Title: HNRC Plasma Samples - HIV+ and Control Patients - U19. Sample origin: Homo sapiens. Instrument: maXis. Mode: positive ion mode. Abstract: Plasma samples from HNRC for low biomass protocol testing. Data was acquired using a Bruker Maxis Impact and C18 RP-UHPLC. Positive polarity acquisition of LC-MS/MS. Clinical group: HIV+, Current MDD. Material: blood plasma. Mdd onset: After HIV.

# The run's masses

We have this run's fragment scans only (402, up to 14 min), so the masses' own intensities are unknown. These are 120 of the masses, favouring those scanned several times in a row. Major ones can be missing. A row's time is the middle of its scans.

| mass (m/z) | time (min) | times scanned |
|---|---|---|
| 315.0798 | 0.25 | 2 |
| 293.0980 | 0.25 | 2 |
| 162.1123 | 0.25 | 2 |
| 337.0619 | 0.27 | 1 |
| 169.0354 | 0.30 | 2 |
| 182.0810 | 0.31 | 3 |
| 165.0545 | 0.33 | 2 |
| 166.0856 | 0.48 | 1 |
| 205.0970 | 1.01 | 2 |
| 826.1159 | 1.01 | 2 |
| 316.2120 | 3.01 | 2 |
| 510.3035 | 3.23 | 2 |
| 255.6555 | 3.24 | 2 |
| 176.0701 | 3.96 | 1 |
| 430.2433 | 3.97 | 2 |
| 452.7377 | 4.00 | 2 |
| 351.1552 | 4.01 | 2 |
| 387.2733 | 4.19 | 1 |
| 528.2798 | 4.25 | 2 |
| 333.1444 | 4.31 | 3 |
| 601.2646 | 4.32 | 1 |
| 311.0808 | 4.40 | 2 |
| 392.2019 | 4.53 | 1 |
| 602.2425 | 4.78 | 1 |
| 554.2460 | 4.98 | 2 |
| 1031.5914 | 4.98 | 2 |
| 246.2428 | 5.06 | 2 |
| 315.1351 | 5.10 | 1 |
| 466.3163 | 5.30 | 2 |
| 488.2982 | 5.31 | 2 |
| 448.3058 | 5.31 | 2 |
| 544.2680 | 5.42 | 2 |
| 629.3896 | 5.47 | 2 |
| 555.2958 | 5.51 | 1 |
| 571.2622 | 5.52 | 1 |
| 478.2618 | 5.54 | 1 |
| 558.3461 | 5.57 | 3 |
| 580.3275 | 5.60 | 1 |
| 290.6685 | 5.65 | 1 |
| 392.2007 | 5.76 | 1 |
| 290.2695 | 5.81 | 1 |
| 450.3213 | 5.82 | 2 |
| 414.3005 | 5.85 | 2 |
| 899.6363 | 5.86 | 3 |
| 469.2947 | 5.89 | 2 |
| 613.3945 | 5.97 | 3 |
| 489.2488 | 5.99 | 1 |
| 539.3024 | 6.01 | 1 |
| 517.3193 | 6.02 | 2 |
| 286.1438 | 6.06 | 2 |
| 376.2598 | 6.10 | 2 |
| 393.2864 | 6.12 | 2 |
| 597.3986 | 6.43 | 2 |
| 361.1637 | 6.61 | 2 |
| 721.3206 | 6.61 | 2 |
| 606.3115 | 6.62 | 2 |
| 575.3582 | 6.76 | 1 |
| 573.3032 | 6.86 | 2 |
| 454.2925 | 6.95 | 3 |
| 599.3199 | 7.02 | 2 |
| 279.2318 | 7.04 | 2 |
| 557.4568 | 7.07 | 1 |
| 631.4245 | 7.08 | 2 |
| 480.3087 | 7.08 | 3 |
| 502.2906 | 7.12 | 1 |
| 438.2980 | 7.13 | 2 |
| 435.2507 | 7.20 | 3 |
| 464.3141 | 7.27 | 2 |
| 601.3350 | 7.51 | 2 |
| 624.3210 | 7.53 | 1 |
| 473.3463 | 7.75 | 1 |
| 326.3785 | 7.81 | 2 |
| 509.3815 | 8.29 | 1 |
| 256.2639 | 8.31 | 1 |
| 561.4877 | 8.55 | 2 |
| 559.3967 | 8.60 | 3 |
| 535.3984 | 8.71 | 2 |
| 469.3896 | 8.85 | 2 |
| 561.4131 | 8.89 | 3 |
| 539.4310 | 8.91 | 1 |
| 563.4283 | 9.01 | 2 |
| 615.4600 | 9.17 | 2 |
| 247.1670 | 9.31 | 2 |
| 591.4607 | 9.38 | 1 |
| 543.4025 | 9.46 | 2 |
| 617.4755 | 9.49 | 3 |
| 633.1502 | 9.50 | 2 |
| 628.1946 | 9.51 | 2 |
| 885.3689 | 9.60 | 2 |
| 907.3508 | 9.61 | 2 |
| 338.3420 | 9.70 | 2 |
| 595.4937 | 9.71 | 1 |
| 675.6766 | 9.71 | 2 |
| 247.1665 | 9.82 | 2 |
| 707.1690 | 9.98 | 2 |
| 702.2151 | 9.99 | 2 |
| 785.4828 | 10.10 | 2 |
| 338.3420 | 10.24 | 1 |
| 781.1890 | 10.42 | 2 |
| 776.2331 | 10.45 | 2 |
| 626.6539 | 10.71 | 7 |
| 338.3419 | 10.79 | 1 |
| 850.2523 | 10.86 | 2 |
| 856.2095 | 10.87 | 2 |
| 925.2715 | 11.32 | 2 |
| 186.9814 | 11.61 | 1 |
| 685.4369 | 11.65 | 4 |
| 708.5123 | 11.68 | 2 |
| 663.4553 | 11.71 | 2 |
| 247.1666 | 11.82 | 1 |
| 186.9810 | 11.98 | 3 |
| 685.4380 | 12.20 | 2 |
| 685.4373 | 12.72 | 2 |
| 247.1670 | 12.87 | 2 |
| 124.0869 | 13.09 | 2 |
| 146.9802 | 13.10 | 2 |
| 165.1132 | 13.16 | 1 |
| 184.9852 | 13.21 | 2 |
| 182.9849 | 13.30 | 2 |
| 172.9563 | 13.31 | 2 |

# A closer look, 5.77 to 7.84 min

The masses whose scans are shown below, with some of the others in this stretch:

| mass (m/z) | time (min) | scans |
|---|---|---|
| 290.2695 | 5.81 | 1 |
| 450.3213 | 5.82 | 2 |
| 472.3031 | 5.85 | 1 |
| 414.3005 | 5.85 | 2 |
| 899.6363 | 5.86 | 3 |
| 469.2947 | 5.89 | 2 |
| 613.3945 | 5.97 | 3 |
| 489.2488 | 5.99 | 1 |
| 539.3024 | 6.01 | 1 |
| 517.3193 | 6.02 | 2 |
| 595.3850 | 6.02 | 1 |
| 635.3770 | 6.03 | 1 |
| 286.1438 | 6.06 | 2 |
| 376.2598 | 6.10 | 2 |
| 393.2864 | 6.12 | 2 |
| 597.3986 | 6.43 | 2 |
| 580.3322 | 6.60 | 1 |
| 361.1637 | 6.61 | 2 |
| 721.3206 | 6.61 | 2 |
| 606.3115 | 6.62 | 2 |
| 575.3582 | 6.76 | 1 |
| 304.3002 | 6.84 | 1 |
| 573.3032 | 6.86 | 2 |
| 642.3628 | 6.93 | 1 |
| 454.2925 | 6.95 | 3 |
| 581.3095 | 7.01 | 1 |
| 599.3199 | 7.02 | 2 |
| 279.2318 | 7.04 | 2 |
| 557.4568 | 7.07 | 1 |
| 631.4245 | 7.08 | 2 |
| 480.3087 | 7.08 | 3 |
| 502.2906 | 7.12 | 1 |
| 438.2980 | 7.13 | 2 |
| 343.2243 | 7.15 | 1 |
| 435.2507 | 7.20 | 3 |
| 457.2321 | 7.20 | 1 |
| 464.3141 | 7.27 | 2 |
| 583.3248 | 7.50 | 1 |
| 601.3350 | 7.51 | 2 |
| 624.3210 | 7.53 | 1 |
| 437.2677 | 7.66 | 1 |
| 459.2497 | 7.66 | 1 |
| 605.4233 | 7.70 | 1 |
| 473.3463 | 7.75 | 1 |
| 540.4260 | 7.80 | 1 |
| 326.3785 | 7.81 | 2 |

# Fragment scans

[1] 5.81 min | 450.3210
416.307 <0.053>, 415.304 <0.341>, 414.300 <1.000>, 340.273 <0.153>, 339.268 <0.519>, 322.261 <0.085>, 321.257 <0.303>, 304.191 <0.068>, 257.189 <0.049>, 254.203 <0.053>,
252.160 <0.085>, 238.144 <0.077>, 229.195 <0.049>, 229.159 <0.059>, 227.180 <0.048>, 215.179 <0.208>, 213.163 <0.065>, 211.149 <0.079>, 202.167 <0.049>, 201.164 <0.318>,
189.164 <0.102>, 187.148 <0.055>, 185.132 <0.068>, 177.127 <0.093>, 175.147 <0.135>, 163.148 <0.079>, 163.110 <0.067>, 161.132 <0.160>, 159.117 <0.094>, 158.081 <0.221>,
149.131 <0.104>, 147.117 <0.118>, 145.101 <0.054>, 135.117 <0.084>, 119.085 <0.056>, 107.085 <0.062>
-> The ion is C26H44NO5+. Class: Steroids and steroid derivatives. May be an in-source fragment.
Peak formulas, by exact mass:
  107.085 = C8H11+
  119.085 = C9H11+
  135.117 = C10H15+
  145.101 = C11H13+
  147.117 = C11H15+
  149.131 = C11H17+
  158.081 = C7H12NO3+
  159.117 = C12H15+
  161.132 = C12H17+
  163.148 = C12H19+
  175.147 = C13H19+
  177.127 = C12H17O+
  185.132 = C14H17+
  187.148 = C14H19+
  189.164 = C14H21+
  201.164 = C15H21+
  211.149 = C16H19+
  215.179 = C16H23+
  227.180 = C17H23+
  229.159 = C16H21O+
  229.195 = C17H25+
  238.144 = C13H20NO3+
  252.160 = C14H22NO3+ loss of C12H22O2
  257.189 = C18H25O+ loss of C8H19NO4
  304.191 = C18H26NO3+ loss of C8H18O2
  321.257 = C24H33+
  339.268 = C24H35O+
  414.300 = C26H40NO3+ loss of 2 H2O

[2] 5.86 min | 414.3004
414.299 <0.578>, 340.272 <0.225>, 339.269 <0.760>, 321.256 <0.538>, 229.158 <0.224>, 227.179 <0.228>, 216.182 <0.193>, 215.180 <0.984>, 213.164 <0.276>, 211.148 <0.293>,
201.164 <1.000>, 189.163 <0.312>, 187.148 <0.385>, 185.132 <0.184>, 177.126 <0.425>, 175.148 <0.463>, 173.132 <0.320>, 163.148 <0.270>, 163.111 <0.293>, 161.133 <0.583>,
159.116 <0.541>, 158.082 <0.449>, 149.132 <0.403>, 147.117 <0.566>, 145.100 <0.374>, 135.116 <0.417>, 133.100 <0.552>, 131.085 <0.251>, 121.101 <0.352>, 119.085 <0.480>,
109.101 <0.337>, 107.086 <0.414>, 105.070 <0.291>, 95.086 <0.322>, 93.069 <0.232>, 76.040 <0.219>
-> The ion is C26H40NO3+. Class: Steroids and steroid derivatives. May be an in-source fragment.
Peak formulas, by exact mass:
  76.040 = C2H6NO2+
  95.086 = C7H11+
  105.070 = C8H9+
  107.086 = C8H11+
  109.101 = C8H13+
  119.085 = C9H11+
  121.101 = C9H13+
  131.085 = C10H11+
  133.100 = C10H13+
  135.116 = C10H15+
  145.100 = C11H13+
  147.117 = C11H15+
  149.132 = C11H17+
  158.082 = C7H12NO3+
  159.116 = C12H15+
  161.133 = C12H17+
  163.111 = C11H15O+
  163.148 = C12H19+
  173.132 = C13H17+
  175.148 = C13H19+
  185.132 = C14H17+
  187.148 = C14H19+
  189.163 = C14H21+
  201.164 = C15H21+
  211.148 = C16H19+
  213.164 = C16H21+
  215.180 = C16H23+ loss of C10H17NO3
  227.179 = C17H23+ loss of C9H17NO3
  229.158 = C16H21O+ loss of C10H19NO2
  321.256 = C24H33+ loss of C2H7NO3
  339.269 = C24H35O+ loss of C2H5NO2
  414.299 = C26H40NO3+ precursor

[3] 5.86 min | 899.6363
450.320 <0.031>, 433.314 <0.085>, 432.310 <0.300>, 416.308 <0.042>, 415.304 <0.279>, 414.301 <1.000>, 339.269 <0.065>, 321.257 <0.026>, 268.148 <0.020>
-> The ion is C52H87N2O10+. Class: Steroids and steroid derivatives.
Peak formulas, by exact mass:
  339.269 = C24H35O+
  414.301 = C26H40NO3+
  432.310 = C26H42NO4+

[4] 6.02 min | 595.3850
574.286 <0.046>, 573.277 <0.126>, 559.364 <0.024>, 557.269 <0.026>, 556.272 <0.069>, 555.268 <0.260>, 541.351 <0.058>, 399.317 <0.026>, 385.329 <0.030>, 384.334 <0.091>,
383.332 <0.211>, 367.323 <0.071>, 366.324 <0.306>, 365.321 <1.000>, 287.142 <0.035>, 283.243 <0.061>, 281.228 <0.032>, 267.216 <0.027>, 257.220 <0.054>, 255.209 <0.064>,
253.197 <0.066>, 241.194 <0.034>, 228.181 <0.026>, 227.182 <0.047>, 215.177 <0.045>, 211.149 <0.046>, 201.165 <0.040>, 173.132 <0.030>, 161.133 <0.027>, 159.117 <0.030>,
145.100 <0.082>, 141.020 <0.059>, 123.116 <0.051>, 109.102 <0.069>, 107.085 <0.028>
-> The ion is C33H55O9+. Another ion of the same compound would help confirm this.
Peak formulas, by exact mass:
  109.102 = C8H13+
  123.116 = C9H15+
  211.149 = C16H19+
  283.243 = C21H31+
  365.321 = C27H41+
  541.351 = C33H49O6+ loss of 3 H2O

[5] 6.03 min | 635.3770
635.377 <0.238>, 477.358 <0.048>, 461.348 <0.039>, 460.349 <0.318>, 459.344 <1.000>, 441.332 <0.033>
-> Ion C33H56NaO10+, likely [M+Na]+ of C33H56O10; structure open. Class: Steroids and steroid derivatives.
Ranked candidates for C33H56O10 [M+Na]+:
  cholestane-3,7,12,25-tetrol-3-glucuronide, CC(CCCC(C)(C)O)C1CCC2C3C(O)CC4CC(OC5OC(C(=O)O)C(O)C(O)C5O)CCC4(C)C3CC(O)C12C, p=0.18
  CC(C)CC(CC(C)C1CCC2C3C(O)CC4CC(O)CCC4(C)C3CC(O)C12C)OC1OC(C(=O)O)C(O)C(O)C1O, p=0.03
  none of these, p=0.79
Peak formulas, by exact mass:
  459.344 = C27H48NaO4+ loss of C6H8O6
  477.358 = C29H49O5+ loss of C4H7NaO5
  635.377 = C33H56NaO10+ precursor

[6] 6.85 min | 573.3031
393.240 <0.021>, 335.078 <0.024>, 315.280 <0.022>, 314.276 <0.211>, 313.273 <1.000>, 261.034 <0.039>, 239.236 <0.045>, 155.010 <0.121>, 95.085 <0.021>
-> Likely the lipid LPI 16:0 (C25H49O12P, [M+H]+).
Peak formulas, by exact mass:
  155.010 = C3H8O5P+
  239.236 = C16H31O+
  313.273 = C19H37O3+

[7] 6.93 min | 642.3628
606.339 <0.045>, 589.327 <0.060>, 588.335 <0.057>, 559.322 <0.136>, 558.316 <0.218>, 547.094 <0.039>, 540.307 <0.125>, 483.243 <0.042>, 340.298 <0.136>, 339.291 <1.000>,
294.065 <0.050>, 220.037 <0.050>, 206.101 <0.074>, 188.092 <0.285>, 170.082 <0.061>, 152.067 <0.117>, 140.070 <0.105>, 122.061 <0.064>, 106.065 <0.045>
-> By mass alone: 170.082 C8H12NO3+, 140.070 C7H10NO2+.

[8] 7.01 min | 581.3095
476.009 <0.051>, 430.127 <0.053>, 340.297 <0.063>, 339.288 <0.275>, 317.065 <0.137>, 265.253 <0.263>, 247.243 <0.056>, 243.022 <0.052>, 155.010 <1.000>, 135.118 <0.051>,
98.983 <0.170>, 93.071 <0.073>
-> A weak lead: LPI 18:1, C27H51O12P, [M+H-H2O]+.
Peak formulas, by exact mass:
  98.983 = H4O4P+
  155.010 = C3H8O5P+
  247.243 = C18H31+
  265.253 = C18H33O+
  339.288 = C21H39O3+

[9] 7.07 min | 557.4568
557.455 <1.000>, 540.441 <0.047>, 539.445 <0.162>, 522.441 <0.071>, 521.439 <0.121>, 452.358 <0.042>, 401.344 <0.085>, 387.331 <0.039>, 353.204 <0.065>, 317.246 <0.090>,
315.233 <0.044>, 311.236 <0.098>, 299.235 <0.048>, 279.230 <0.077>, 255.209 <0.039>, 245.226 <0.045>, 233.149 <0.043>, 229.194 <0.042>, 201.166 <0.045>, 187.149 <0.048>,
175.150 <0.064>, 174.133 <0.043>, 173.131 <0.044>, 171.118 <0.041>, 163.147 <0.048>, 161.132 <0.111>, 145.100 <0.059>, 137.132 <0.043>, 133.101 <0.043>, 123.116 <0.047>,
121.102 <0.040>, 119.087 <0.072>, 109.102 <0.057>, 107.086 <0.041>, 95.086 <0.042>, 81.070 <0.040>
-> The ion is C36H61O4+.
Peak formulas, by exact mass:
  81.070 = C6H9+
  95.086 = C7H11+
  107.086 = C8H11+
  109.102 = C8H13+
  123.116 = C9H15+
  133.101 = C10H13+
  137.132 = C10H17+
  145.100 = C11H13+
  161.132 = C12H17+
  163.147 = C12H19+
  171.118 = C13H15+
  229.194 = C17H25+
  245.226 = C18H29+
  311.236 = C22H31O+
  317.246 = C21H33O2+
  522.441 = C36H58O2+•
  539.445 = C36H59O3+ loss of H2O
  557.455 = C36H61O4+ precursor

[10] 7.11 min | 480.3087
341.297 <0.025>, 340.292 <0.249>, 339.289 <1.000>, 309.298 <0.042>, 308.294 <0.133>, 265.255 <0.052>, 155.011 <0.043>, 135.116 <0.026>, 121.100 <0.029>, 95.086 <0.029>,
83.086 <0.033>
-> [M+H]+ of LPE 18:1, C23H46NO7P (rule-based lipid annotation).
Peak formulas, by exact mass:
  308.294 = C20H38NO+ loss of C3H9O6P
  339.289 = C21H39O3+ loss of C2H8NO4P

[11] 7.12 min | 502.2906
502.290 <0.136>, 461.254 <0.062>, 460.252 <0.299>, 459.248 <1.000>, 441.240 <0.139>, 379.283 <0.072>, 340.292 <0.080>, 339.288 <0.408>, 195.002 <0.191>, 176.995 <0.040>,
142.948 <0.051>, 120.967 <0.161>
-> Elutes with scan 10, and the two masses fit one molecule, C23H46NO7P, as [M+H]+ there and [M+Na]+ here. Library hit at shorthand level: LPE 18:1 | C23H46NO7P | [M+Na]+. Class: lysophosphatidylethanolamine.
Peak formulas, by exact mass:
  195.002 = C3H9NaO6P+
  339.288 = C19H40NaO3+ loss of C4H6NO4P
  379.283 = C21H40NaO4+ loss of C2H6NO3P
  459.248 = C21H41NaO7P+ loss of C2H5N
  502.290 = C23H46NNaO7P+ precursor

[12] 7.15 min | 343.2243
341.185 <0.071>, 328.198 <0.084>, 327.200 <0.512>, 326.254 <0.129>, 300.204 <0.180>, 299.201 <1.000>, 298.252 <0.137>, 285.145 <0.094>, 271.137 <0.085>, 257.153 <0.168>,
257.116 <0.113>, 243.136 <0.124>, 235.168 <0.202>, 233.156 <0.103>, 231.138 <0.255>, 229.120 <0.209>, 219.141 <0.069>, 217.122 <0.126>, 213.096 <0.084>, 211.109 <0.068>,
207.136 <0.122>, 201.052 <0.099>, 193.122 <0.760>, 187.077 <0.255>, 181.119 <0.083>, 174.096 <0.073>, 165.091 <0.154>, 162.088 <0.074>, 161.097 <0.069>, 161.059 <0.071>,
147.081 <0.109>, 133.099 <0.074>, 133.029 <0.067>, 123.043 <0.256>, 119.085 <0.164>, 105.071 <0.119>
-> Best ion formula, uncertain: C20H32NaO3+. A better scan would help confirm this.

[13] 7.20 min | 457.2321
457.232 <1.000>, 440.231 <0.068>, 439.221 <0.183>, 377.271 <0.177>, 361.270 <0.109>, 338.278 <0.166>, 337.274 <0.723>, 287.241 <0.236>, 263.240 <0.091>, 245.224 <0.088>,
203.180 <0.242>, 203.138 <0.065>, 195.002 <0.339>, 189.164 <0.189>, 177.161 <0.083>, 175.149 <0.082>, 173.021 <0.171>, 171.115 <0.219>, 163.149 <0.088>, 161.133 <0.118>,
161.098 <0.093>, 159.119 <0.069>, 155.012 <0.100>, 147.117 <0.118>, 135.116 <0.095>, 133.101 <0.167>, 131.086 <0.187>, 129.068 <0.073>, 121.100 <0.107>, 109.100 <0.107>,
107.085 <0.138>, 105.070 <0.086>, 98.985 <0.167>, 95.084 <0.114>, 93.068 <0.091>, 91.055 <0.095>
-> Best ion formula, uncertain: C21H39NaO7P+. Class: Glycerophospholipids.
Peak formulas, by exact mass:
  91.055 = C7H7+
  105.070 = C8H9+
  107.085 = C8H11+
  121.100 = C9H13+
  131.086 = C10H11+
  133.101 = C10H13+
  135.116 = C10H15+
  147.117 = C11H15+
  161.133 = C12H17+
  163.149 = C12H19+
  189.164 = C14H21+
  203.180 = C15H23+
  361.270 = C21H38NaO3+ loss of HO4P
  439.221 = C21H37NaO6P+ loss of H2O
  457.232 = C21H39NaO7P+ precursor

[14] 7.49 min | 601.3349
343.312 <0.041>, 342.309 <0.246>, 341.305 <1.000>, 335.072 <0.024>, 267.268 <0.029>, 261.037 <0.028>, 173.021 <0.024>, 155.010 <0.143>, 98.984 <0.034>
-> Likely the lipid LPI 18:0 (C27H53O12P, [M+H]+).
Peak formulas, by exact mass:
  155.010 = C3H8O5P+
  341.305 = C21H41O3+

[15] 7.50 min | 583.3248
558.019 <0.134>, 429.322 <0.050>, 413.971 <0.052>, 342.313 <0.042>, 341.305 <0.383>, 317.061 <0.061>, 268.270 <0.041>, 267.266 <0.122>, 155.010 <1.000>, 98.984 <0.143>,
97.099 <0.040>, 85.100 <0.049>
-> Likely the lipid LPI 18:0 (C27H53O12P, [M+H-H2O]+).
Peak formulas, by exact mass:
  85.100 = C6H13+
  98.984 = H4O4P+
  155.010 = C3H8O5P+
  341.305 = C21H41O3+
  429.322 = C24H45O6+ loss of C3H7O5P

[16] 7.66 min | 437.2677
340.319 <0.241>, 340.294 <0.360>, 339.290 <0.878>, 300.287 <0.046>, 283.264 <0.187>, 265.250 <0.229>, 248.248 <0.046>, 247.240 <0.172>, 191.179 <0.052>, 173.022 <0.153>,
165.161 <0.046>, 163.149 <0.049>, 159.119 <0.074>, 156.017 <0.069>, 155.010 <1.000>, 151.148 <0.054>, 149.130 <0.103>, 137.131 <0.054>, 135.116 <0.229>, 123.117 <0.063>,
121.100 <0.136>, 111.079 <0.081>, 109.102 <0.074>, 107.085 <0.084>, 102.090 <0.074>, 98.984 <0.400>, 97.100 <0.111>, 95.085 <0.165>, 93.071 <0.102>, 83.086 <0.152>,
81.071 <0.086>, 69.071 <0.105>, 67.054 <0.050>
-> Losses from the precursor: H3PO4 to 339.290. By mass alone: 151.148 C11H19+, 135.116 C10H15+, 123.117 C9H15+, 107.085 C8H11+, 95.085 C7H11+. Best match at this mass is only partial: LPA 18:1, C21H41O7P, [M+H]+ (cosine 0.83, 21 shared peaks).

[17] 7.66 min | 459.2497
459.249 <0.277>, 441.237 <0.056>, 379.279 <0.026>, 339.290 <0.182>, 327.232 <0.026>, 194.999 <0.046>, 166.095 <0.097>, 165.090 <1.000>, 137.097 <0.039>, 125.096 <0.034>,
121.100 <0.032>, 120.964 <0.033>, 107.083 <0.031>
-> Best ion formula, uncertain: C21H41NaO7P+. Another ion of the same compound would help confirm this.
Peak formulas, by exact mass:
  165.090 = C10H13O2+
  441.237 = C21H39NaO6P+ loss of H2O
  459.249 = C21H41NaO7P+ precursor

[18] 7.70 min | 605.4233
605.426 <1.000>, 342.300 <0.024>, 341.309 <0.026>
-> The ion is C30H62NaO10+. Another ion of the same compound would help confirm this.

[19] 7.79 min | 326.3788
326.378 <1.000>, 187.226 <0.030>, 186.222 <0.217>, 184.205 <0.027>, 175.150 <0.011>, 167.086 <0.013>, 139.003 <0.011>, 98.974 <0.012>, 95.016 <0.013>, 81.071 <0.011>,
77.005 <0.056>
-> Tentatively Didecyl-dimethylammonium, CCCCCCCCCC[N+](C)(C)CCCCCCCCCC or a related isomer (C22H48N, [M]+). Class: Organonitrogen compounds.
Peak formulas, by exact mass:
  184.205 = C12H26N+ loss of C10H22
  186.222 = C12H28N+ loss of C10H20
  326.378 = C22H48N+ precursor

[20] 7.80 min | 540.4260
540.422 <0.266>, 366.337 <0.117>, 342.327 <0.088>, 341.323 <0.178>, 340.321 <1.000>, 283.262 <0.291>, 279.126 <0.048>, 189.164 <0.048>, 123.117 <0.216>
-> Ion C31H58NO6+, likely [M+H]+ of C31H57NO6; structure open. Class: Fatty Acyls.
Ranked candidates for C31H57NO6 [M+H]+:
  CCCCCCCCCCCCCCCC(=O)OCCN1C(C)(C)CC(OC(=O)CCC(=O)O)CC1(C)C (in silico), p=0.23
  none of these, p=0.77
Peak formulas, by exact mass:
  123.117 = C9H15+
  189.164 = C14H21+
  283.262 = C18H35O2+
  340.321 = C21H42NO2+
  366.337 = C23H44NO2+ loss of C8H14O4
  540.422 = C31H58NO6+ precursor

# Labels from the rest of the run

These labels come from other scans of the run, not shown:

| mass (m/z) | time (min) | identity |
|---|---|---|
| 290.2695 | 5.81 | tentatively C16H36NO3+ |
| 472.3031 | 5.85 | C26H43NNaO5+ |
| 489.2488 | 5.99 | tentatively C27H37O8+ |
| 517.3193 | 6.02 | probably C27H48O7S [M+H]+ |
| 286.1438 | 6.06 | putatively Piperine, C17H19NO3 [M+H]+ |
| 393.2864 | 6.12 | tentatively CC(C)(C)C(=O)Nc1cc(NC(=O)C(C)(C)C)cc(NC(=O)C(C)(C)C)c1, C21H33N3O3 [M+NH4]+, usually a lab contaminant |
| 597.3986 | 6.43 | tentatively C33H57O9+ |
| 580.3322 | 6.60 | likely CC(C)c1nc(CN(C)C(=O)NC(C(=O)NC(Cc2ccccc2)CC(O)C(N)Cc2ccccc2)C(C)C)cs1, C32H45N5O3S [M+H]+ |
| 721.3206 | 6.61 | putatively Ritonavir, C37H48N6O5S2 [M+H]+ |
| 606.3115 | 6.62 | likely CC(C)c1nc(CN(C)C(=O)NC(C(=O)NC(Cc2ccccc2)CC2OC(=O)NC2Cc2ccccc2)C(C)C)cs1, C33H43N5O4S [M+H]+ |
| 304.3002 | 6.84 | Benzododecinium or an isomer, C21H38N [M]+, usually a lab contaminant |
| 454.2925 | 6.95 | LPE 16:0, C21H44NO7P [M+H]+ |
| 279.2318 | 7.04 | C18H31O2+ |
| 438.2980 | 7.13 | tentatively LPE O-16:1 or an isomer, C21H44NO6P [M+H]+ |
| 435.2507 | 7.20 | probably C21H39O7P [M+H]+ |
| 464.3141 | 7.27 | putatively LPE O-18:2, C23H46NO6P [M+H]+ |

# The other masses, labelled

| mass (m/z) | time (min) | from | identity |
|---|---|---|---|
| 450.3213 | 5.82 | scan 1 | C26H44NO5+ |
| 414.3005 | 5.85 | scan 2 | C26H40NO3+ |
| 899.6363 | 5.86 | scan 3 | C52H87N2O10+ |
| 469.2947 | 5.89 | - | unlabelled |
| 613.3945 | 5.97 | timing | probably [M+H]+ of the molecule that gives 635.3770 (C33H56O10) |
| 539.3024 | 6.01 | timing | probably [M+Na]+ of the molecule that gives 517.3193 (C27H48O7S) |
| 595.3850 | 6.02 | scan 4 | probably C33H55O9+ |
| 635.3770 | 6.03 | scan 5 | probably C33H56O10 [M+Na]+ |
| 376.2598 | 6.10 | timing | probably [M+H]+ of the molecule that gives 393.2864 (C21H33N3O3), usually a lab contaminant |
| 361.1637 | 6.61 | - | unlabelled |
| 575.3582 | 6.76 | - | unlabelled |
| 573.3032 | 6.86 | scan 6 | likely LPI 16:0, C25H49O12P [M+H]+ |
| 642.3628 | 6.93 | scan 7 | unlabelled |
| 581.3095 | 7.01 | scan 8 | tentatively LPI 18:1, C27H51O12P [M+H-H2O]+ |
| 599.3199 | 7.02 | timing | probably [M+H]+ of the molecule that gives 581.3095 (tentatively LPI 18:1) |
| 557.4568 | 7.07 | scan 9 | C36H61O4+ |
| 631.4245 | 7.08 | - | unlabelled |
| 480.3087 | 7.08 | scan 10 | LPE 18:1, C23H46NO7P [M+H]+ |
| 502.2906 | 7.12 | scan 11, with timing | probably [M+Na]+ of the molecule that gives 480.3087 (LPE 18:1) |
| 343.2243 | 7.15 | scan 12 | tentatively C20H32NaO3+ |
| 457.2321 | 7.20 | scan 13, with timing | probably [M+Na]+ of the molecule that gives 435.2507 (C21H39O7P) |
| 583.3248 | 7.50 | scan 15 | likely LPI 18:0, C27H53O12P [M+H-H2O]+ |
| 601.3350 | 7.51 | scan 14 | likely LPI 18:0, C27H53O12P [M+H]+ |
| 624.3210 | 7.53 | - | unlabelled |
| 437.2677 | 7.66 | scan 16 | unlabelled |
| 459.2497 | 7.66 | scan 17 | tentatively C21H41NaO7P+ |
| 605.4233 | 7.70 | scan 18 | probably C30H62NaO10+ |
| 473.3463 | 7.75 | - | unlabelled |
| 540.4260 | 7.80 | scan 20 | probably C31H57NO6 [M+H]+ |
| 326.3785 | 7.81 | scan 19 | tentatively Didecyl-dimethylammonium or an isomer, C22H48N [M]+, usually a lab contaminant |

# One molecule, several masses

- At 6.02 min, 2 masses probably come from one molecule, C27H48O7S: 517.3193 [M+H]+ and 539.3024 [M+Na]+.
- At 6.03 min, 2 masses probably come from one molecule, C33H56O10: 635.3770 [M+Na]+ and 613.3945 [M+H]+.
- At 6.12 min, 2 masses probably come from one molecule, tentatively CC(C)(C)C(=O)Nc1cc(NC(=O)C(C)(C)C)cc(NC(=O)C(C)(C)C)c1 (C21H33N3O3), usually a lab contaminant: 393.2864 [M+NH4]+ and 376.2598 [M+H]+.
- At 7.01 min, 2 masses probably come from one molecule, tentatively LPI 18:1 (C27H51O12P): 581.3095 [M+H-H2O]+ and 599.3199 [M+H]+.
- At 7.08 min, 2 masses probably come from one molecule, LPE 18:1 (C23H46NO7P): 480.3087 [M+H]+ and 502.2906 [M+Na]+.
- At 7.20 min, 2 masses probably come from one molecule, C21H39O7P: 435.2507 [M+H]+ and 457.2321 [M+Na]+.